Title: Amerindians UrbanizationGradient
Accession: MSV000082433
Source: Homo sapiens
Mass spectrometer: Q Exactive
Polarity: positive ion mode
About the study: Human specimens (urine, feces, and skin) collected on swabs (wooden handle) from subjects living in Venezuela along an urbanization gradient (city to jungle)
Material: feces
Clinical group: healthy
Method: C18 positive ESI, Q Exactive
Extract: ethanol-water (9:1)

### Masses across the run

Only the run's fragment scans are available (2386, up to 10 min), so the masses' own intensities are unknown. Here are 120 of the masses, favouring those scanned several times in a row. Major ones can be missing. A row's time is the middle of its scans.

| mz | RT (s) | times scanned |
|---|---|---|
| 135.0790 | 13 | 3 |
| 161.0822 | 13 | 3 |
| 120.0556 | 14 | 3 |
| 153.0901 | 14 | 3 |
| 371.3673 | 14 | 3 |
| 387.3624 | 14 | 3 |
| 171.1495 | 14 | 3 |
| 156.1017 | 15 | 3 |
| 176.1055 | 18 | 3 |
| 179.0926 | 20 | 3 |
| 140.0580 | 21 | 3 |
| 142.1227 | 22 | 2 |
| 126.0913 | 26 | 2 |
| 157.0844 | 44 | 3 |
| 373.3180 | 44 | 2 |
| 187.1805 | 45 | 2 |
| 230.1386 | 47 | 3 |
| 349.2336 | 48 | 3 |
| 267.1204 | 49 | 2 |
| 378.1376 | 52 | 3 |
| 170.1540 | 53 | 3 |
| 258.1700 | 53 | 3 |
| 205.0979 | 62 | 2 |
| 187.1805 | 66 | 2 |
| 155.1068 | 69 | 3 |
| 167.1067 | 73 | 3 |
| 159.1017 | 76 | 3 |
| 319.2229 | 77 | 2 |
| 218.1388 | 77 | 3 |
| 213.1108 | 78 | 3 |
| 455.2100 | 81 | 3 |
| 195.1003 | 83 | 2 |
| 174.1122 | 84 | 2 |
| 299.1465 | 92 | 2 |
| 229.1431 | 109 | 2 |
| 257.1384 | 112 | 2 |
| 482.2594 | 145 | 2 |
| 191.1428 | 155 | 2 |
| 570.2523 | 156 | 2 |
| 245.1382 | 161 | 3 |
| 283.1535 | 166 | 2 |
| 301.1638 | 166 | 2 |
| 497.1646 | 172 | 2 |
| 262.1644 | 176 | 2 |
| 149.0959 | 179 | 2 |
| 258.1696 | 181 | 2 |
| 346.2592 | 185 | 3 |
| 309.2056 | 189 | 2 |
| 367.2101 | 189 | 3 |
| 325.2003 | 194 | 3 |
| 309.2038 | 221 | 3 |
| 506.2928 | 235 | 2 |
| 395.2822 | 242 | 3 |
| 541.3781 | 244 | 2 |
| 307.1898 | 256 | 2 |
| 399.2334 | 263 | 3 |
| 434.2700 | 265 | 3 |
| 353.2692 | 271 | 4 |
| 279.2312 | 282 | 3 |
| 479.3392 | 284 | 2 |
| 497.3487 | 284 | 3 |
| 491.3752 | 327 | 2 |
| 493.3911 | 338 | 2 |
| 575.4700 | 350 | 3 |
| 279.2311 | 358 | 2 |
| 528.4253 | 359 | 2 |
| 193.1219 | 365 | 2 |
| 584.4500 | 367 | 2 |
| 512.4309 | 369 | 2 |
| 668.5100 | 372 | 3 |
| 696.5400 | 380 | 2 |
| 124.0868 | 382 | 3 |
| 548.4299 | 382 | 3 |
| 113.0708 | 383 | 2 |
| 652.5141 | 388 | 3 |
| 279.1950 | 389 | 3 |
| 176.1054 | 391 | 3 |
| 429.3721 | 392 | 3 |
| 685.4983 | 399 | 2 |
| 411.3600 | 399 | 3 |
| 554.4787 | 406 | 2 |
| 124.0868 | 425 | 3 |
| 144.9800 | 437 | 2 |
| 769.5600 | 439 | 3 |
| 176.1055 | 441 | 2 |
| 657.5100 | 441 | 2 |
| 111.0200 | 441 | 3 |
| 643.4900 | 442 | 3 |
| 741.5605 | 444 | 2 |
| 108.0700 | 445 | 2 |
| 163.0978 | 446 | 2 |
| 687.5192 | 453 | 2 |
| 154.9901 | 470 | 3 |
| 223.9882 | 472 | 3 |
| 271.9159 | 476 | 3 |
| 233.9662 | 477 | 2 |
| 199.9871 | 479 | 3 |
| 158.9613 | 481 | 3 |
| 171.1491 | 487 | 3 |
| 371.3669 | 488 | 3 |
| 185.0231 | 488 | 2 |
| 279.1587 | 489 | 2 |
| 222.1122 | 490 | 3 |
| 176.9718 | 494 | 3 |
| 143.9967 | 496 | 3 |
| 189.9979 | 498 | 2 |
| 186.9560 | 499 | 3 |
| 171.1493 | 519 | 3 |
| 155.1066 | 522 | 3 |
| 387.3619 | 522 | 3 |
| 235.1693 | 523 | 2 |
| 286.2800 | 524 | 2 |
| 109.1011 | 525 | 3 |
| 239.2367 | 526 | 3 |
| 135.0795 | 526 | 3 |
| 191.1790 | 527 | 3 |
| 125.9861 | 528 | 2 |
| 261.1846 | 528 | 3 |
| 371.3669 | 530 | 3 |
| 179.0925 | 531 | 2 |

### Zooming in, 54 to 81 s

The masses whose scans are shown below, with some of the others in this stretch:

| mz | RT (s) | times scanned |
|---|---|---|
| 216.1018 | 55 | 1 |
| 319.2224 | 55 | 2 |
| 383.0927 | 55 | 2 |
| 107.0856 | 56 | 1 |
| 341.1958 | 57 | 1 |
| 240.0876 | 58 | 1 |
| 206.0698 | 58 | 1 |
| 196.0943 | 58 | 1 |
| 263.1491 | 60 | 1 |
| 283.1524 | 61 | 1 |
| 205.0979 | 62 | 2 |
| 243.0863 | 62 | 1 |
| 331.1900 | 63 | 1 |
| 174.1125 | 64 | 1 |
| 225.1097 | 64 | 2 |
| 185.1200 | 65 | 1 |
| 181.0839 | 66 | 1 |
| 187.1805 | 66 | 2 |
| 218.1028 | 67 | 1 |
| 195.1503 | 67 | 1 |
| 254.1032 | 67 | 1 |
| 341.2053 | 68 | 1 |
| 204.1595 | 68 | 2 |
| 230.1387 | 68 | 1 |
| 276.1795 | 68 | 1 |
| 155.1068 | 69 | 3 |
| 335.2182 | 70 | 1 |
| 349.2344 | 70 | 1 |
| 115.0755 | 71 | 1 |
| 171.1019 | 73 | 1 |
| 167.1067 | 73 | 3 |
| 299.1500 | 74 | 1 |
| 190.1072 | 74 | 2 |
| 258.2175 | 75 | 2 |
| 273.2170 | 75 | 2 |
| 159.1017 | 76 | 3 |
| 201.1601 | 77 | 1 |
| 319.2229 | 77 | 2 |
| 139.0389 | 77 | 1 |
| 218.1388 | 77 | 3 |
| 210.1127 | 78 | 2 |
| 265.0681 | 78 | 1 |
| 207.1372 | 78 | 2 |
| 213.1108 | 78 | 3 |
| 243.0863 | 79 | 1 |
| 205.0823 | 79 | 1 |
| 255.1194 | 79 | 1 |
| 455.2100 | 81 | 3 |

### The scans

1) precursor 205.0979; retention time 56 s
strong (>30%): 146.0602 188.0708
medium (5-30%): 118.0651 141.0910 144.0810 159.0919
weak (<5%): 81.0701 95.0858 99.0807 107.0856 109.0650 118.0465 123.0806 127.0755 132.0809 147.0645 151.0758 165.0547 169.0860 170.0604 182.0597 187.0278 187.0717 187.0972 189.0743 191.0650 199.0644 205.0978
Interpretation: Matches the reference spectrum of Tryptophan. Formula C11H12N2O2, ion [M+H]+, structure NC(Cc1c[nH]c2ccccc12)C(=O)O. Ambiguous: O=C(O)CNCc1c[nH]c2ccccc12 fits too.
Peaks: 118.0651 C8H8N+; 132.0809 C9H10N+; 144.0810 C10H10N+; 146.0602 C9H8NO+; 159.0919 C10H11N2+; 170.0604 C11H8NO+; 188.0708 C11H10NO2+; 205.0978 C11H13N2O2+ (precursor)

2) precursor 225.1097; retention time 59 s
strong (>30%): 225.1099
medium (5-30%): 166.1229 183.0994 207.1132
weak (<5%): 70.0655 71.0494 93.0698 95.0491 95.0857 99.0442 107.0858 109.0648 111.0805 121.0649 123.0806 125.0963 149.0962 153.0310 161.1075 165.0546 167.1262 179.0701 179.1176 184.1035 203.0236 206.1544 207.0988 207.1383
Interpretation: Tentative composition C10H18NaO4+.

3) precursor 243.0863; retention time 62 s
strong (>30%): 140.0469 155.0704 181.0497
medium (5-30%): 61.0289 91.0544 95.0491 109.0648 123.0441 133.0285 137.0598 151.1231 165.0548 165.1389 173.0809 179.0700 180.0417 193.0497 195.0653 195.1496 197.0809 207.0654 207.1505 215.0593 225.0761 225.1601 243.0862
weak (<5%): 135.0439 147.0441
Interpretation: Ion C11H15O6+, likely [M+H]+ of C11H14O6; structure open. (p = 0.98). Class: Organooxygen compounds.
Peaks: 61.0289 C2H5O2+; 91.0544 C7H7+; 95.0491 C6H7O+; 109.0648 C7H9O+; 123.0441 C7H7O2+; 133.0285 C8H5O2+; 135.0439 C8H7O2+; 137.0598 C8H9O2+; 140.0469 C7H8O3+•; 147.0441 C9H7O2+; 155.0704 C8H11O3+; 165.0548 C9H9O3+; 173.0809 C8H13O4+; 179.0700 C10H11O3+; 181.0497 C9H9O4+; 193.0497 C10H9O4+; 195.0653 C10H11O4+; 197.0809 C10H13O4+; 207.0654 C11H11O4+; 225.0761 C11H13O5+; 243.0862 C11H15O6+ (precursor)
Chance of each structure for C11H14O6 [M+H]+: 2,3-dihydroxy-1-(4-hydroxy-3,5-dimethoxyphenyl)propan-1-one, COc1cc(C(=O)C(O)CO)cc(OC)c1O: 0.48; methyl 2-hydroxy-2-(4-hydroxy-3,5-dimethoxyphenyl)acetate, COC(=O)C(O)c1cc(OC)c(O)c(OC)c1: 0.04; not listed: 0.48

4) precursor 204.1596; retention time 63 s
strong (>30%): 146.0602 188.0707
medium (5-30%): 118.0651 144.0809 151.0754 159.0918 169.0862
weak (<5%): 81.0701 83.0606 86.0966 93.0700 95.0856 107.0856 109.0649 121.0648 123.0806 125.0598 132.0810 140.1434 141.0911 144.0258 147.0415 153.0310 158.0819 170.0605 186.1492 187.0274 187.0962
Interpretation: Tentative composition C10H22NO3+. A better scan would help confirm this. Some main peaks are unassigned, so the spectrum may be mixed.

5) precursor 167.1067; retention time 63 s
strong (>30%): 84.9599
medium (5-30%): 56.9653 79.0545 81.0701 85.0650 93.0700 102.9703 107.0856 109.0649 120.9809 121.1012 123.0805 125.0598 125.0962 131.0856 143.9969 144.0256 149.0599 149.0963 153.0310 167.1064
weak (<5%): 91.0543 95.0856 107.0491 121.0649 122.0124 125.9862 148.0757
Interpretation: Ion C10H15O2+, likely [M+H]+ of C10H14O2; structure open. Some main peaks are unassigned, so the spectrum may be mixed.

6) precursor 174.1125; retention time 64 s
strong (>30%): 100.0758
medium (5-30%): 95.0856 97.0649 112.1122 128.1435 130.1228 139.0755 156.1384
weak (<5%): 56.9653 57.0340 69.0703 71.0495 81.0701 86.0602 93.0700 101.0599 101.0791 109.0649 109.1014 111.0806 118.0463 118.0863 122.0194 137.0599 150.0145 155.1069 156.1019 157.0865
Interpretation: The ion is C8H16NO3+. (p = 0.99).
Peaks: 86.0602 C4H8NO+; 95.0856 C7H11+; 97.0649 C6H9O+; 100.0758 C5H10NO+; 112.1122 C7H14N+; 130.1228 C7H16NO+; 139.0755 C8H11O2+; 156.1019 C8H14NO2+

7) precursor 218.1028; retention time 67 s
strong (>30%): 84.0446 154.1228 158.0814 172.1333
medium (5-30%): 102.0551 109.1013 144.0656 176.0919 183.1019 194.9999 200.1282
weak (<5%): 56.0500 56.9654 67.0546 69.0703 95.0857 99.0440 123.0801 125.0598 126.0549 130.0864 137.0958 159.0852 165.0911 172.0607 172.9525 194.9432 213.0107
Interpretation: Tentatively 4-acetamido-5-ethoxy-5-oxopentanoic acid, CCOC(=O)C(CCC(=O)O)NC(C)=O or a related isomer (C9H15NO5, [M+H]+). (p = 0.50). Class: Carboxylic acids and derivatives.
Peaks: 84.0446 C4H6NO+; 102.0551 C4H8NO2+; 109.1013 C8H13+; 144.0656 C6H10NO3+; 158.0814 C7H12NO3+; 176.0919 C7H14NO4+
Chance of each structure for C9H15NO5 [M+H]+: 4-acetamido-5-ethoxy-5-oxopentanoic acid, CCOC(=O)C(CCC(=O)O)NC(C)=O: 0.36; 2-(butanoylamino)pentanedioic acid, CCCC(=O)NC(CCC(=O)O)C(=O)O: 0.04; not listed: 0.60

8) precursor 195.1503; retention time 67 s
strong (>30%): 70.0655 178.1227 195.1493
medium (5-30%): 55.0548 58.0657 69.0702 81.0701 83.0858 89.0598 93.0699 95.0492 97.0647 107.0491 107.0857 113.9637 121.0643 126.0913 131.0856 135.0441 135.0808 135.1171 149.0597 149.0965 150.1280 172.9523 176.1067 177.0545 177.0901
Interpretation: Tentative composition C11H19N2O+. (p = 0.74).
Peaks: 55.0548 C4H7+; 58.0657 C3H8N+; 69.0702 C5H9+; 70.0655 C4H8N+; 81.0701 C6H9+; 83.0858 C6H11+; 93.0699 C7H9+; 95.0492 C6H7O+; 97.0647 C6H9O+; 107.0491 C7H7O+; 107.0857 C8H11+; 121.0643 C8H9O+; 126.0913 C7H12NO+; 131.0856 C10H11+; 135.0808 C9H11O+; 149.0965 C10H13O+; 150.1280 C10H16N+; 178.1227 C11H16NO+; 195.1493 C11H19N2O+ (precursor)

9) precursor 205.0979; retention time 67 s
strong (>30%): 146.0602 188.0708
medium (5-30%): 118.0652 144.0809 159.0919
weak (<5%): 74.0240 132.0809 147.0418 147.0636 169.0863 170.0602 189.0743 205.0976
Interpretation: [M+H]+ of Tryptophan (C11H12N2O2); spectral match. C(N)(Cc1c[nH]c2ccccc12)C(=O)O The isomer O=C(O)CNCc1c[nH]c2ccccc12 fits about as well.
Peaks: 74.0240 C2H4NO2+; 118.0652 C8H8N+; 132.0809 C9H10N+; 144.0809 C10H10N+; 146.0602 C9H8NO+; 159.0919 C10H11N2+; 170.0602 C11H8NO+; 188.0708 C11H10NO2+; 205.0976 C11H13N2O2+ (precursor)

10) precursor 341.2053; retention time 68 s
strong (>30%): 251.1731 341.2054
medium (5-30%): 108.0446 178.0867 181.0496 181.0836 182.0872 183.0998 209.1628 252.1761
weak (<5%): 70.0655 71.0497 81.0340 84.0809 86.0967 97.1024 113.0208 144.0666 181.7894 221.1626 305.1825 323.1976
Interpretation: Tentative composition C15H30N2NaO5+. This ion alone may not settle the call. (p = 0.73).
Peaks: 108.0446 C6H6NO+; 178.0867 C10H12NO2+; 181.0496 C9H9O4+; 181.0836 C8H14NaO3+; 183.0998 C8H16NaO3+; 209.1628 C10H22N2NaO+; 251.1731 C12H24N2NaO2+; 341.2054 C15H30N2NaO5+ (precursor)

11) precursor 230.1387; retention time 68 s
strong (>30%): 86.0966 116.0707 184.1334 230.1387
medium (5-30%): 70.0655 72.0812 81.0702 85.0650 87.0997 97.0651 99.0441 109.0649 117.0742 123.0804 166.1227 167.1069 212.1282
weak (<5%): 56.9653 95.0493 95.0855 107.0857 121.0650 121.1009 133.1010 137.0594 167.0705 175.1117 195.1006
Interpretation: Ion C11H20NO4+, likely [M+H]+ of C11H19NO4; structure open. (p = 0.94). Class: Carboxylic acids and derivatives.
Peaks: 70.0655 C4H8N+; 72.0812 C4H10N+; 81.0702 C6H9+; 85.0650 C5H9O+; 86.0966 C5H12N+; 97.0651 C6H9O+; 99.0441 C5H7O2+; 107.0857 C8H11+; 109.0649 C7H9O+; 116.0707 C5H10NO2+; 166.1227 C10H16NO+; 167.1069 C10H15O2+; 184.1334 C10H18NO2+; 212.1282 C11H18NO3+; 230.1387 C11H20NO4+ (precursor)

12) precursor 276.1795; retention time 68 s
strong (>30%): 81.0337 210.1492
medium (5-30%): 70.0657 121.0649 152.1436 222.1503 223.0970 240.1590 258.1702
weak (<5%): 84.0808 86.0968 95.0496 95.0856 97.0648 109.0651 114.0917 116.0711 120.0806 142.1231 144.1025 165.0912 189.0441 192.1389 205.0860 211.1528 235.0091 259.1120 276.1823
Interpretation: Tentative composition C13H26NO5+. (p = 0.59).
Peaks: 70.0657 C4H8N+; 81.0337 C5H5O+; 84.0808 C5H10N+; 86.0968 C5H12N+; 95.0856 C7H11+; 109.0651 C7H9O+; 116.0711 C5H10NO2+; 120.0806 C8H10N+; 121.0649 C8H9O+; 152.1436 C10H18N+; 210.1492 C12H20NO2+; 222.1503 C13H20NO2+; 240.1590 C13H22NO3+; 258.1702 C13H24NO4+; 276.1823 C13H26NO5+ (precursor)

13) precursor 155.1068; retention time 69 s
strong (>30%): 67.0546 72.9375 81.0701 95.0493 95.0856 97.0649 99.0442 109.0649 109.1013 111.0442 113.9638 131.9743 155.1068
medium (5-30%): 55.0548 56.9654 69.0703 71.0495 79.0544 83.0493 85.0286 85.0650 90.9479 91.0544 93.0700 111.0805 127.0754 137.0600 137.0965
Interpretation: Ion C9H15O2+, likely [M+H]+ of C9H14O2; structure open. (p = 0.90).
Peaks: 55.0548 C4H7+; 67.0546 C5H7+; 69.0703 C5H9+; 71.0495 C4H7O+; 79.0544 C6H7+; 81.0701 C6H9+; 83.0493 C5H7O+; 85.0286 C4H5O2+; 85.0650 C5H9O+; 91.0544 C7H7+; 93.0700 C7H9+; 95.0493 C6H7O+; 95.0856 C7H11+; 97.0649 C6H9O+; 99.0442 C5H7O2+; 109.0649 C7H9O+; 109.1013 C8H13+; 111.0442 C6H7O2+; 111.0805 C7H11O+; 127.0754 C7H11O2+; 137.0965 C9H13O+; 155.1068 C9H15O2+ (precursor)

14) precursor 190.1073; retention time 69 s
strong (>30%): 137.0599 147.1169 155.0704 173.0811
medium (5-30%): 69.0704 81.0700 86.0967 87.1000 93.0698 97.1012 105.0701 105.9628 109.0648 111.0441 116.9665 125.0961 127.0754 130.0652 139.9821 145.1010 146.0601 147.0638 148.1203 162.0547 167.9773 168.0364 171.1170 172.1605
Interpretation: Ion C8H16NO4+, likely [M+NH4]+ of C8H12O4; structure open. (p = 0.86).
Peaks: 69.0704 C5H9+; 81.0700 C6H9+; 93.0698 C7H9+; 97.1012 C7H13+; 109.0648 C7H9O+; 111.0441 C6H7O2+; 127.0754 C7H11O2+; 137.0599 C8H9O2+; 155.0704 C8H11O3+; 173.0811 C8H13O4+

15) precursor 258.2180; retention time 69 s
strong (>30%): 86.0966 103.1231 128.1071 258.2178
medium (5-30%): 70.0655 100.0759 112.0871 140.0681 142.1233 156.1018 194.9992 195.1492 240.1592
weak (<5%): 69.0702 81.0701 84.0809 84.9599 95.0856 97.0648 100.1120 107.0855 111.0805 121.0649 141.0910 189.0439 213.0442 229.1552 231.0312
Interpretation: Ion C13H28N3O2+, likely [M+H]+ of C13H27N3O2; structure open. (p = 0.93).
Peaks: 70.0655 C4H8N+; 86.0966 C5H12N+; 95.0856 C7H11+; 100.0759 C5H10NO+; 103.1231 C5H15N2+; 111.0805 C7H11O+; 112.0871 C5H10N3+; 128.1071 C7H14NO+; 142.1233 C8H16NO+; 156.1018 C8H14NO2+; 195.1492 C11H19N2O+; 258.2178 C13H28N3O2+ (precursor)
Chance of each structure for C13H27N3O2 [M+H]+: CC(=O)NC(CC(C)C)C(=O)NCCCCCN (in silico): 0.10; CCC(C)C(NC(C)=O)C(=O)NCCCCCN (in silico): 0.08; not listed: 0.82

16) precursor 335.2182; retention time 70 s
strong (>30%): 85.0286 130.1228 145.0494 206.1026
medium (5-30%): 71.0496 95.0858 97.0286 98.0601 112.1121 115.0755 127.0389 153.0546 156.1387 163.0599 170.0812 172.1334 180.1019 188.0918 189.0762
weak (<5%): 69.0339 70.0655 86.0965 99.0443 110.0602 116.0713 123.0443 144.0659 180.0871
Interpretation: Tentative formulas, best first: C15H31N2O6+, score 0.85. If right, neutral C15H30N2O6, [M+H]+. Assuming C15H31N2O6+: assigned ions: 206.1026 C8H16NO5+, 189.0762 C8H13O5+, 188.0918 C8H14NO4+, 180.1019 C10H14NO2+, 180.0871 C6H14NO5+, 172.1334 C9H18NO2+, 170.0812 C8H12NO3+, 163.0599 C6H11O5+, 156.1387 C9H18NO+, 153.0546 C8H9O3+, 145.0494 C6H9O4+, 130.1228 C7H16NO+, 127.0389 C6H7O3+, 123.0443 C7H7O2+, 116.0713 C5H10NO2+, 115.0755 C6H11O2+, 112.1121 C7H14N+, 99.0443 C5H7O2+, 98.0601 C5H8NO+, 97.0286 C5H5O2+, 95.0858 C7H11+, 86.0965 C5H12N+, 85.0286 C4H5O2+, 71.0496 C4H7O+, 69.0339 C4H5O+. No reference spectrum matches.

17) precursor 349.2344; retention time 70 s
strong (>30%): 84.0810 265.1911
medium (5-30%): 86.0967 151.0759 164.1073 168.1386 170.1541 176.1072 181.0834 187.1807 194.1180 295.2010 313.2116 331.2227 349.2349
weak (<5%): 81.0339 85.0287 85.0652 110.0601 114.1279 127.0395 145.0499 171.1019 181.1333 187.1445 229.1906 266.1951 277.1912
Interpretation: Ion C16H33N2O6+, likely [M+H]+ of C16H32N2O6; structure open. (p = 0.83). Class: Organooxygen compounds.
Peaks: 84.0810 C5H10N+; 86.0967 C5H12N+; 110.0601 C6H8NO+; 114.1279 C7H16N+; 151.0759 C9H11O2+; 164.1073 C10H14NO+; 168.1386 C10H18NO+; 170.1541 C10H20NO+; 176.1072 C11H14NO+; 187.1807 C10H23N2O+; 265.1911 C15H25N2O2+; 277.1912 C16H25N2O2+; 295.2010 C16H27N2O3+; 313.2116 C16H29N2O4+; 331.2227 C16H31N2O5+; 349.2349 C16H33N2O6+ (precursor)

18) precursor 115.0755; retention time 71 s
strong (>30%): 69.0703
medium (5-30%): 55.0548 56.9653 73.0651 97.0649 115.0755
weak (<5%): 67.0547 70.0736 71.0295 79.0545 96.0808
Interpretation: Ion C6H11O2+, likely [M+H]+ of C6H10O2; structure open. (p = 0.95). Class: Lactones.
Peaks: 55.0548 C4H7+; 69.0703 C5H9+; 73.0651 C4H9O+; 97.0649 C6H9O+; 115.0755 C6H11O2+ (precursor)

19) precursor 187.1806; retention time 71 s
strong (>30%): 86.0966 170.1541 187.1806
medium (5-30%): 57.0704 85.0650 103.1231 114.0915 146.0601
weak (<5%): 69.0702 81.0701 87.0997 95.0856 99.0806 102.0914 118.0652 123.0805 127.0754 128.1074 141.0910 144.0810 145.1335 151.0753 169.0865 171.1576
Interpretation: Ion C10H23N2O+, likely [M+H]+ of C10H22N2O; structure open. (p = 0.97). Class: Carboximidic acids and derivatives.
Peaks: 57.0704 C4H9+; 85.0650 C5H9O+; 86.0966 C5H12N+; 103.1231 C5H15N2+; 114.0915 C6H12NO+; 170.1541 C10H20NO+; 187.1806 C10H23N2O+ (precursor)

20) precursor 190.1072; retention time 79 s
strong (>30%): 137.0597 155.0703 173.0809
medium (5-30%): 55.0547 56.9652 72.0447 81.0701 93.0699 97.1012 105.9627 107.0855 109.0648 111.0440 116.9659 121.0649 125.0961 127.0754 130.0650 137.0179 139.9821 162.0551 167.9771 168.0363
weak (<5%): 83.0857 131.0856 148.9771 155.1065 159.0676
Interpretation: The ion is C8H16NO4+. (p = 1.00).
Peaks: 55.0547 C4H7+; 81.0701 C6H9+; 83.0857 C6H11+; 93.0699 C7H9+; 97.1012 C7H13+; 109.0648 C7H9O+; 111.0440 C6H7O2+; 127.0754 C7H11O2+; 137.0597 C8H9O2+; 155.0703 C8H11O3+; 173.0809 C8H13O4+

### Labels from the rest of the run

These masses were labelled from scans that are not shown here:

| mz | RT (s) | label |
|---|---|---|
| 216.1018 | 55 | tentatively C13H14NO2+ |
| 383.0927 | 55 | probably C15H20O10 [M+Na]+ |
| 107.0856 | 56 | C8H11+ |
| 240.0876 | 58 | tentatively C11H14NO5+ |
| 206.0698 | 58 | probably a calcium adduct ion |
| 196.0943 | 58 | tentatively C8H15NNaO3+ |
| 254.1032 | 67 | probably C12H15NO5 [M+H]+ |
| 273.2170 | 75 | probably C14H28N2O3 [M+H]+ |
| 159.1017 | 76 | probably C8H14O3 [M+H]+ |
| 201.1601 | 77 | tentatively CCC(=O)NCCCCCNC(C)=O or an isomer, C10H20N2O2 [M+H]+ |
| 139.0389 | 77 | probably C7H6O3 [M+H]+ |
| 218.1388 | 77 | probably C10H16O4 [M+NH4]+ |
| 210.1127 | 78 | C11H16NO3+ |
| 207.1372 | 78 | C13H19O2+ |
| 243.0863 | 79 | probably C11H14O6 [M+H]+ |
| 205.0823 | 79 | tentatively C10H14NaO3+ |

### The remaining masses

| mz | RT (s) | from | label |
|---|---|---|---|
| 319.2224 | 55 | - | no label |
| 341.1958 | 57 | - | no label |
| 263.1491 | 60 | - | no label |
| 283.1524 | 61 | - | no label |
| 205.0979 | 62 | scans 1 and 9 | putatively Tryptophan or an isomer, C11H12N2O2 [M+H]+ |
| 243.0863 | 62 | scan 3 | probably C11H14O6 [M+H]+ |
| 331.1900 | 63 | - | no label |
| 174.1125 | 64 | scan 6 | C8H16NO3+ |
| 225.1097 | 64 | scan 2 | tentatively C10H18NaO4+ |
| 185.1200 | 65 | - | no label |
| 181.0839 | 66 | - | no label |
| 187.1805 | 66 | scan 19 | probably C10H22N2O [M+H]+ |
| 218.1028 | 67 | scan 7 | tentatively 4-acetamido-5-ethoxy-5-oxopentanoic acid or an isomer, C9H15NO5 [M+H]+ |
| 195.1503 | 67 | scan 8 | tentatively C11H19N2O+ |
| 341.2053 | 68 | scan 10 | tentatively C15H30N2NaO5+ |
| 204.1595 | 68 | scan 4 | tentatively C10H22NO3+ (the spectrum may be mixed) |
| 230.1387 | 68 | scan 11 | probably C11H19NO4 [M+H]+ |
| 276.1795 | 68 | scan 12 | tentatively C13H26NO5+ |
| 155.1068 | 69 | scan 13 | probably C9H14O2 [M+H]+ |
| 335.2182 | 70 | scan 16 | no label |
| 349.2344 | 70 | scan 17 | probably C16H32N2O6 [M+H]+ |
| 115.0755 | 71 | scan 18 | probably C6H10O2 [M+H]+ |
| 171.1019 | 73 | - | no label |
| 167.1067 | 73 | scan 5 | probably C10H14O2 [M+H]+ (the spectrum may be mixed) |
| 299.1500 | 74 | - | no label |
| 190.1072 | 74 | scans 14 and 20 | probably C8H12O4 [M+NH4]+ |
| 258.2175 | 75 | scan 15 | probably C13H27N3O2 [M+H]+ |
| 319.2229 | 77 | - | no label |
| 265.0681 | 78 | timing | probably [M+Na]+ of the molecule that gives 243.0863 (C11H14O6) |
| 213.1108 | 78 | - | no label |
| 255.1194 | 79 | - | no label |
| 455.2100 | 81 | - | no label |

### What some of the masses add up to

- At 79 s, 2 masses probably come from one molecule, C11H14O6: 243.0863 [M+H]+ and 265.0681 [M+Na]+.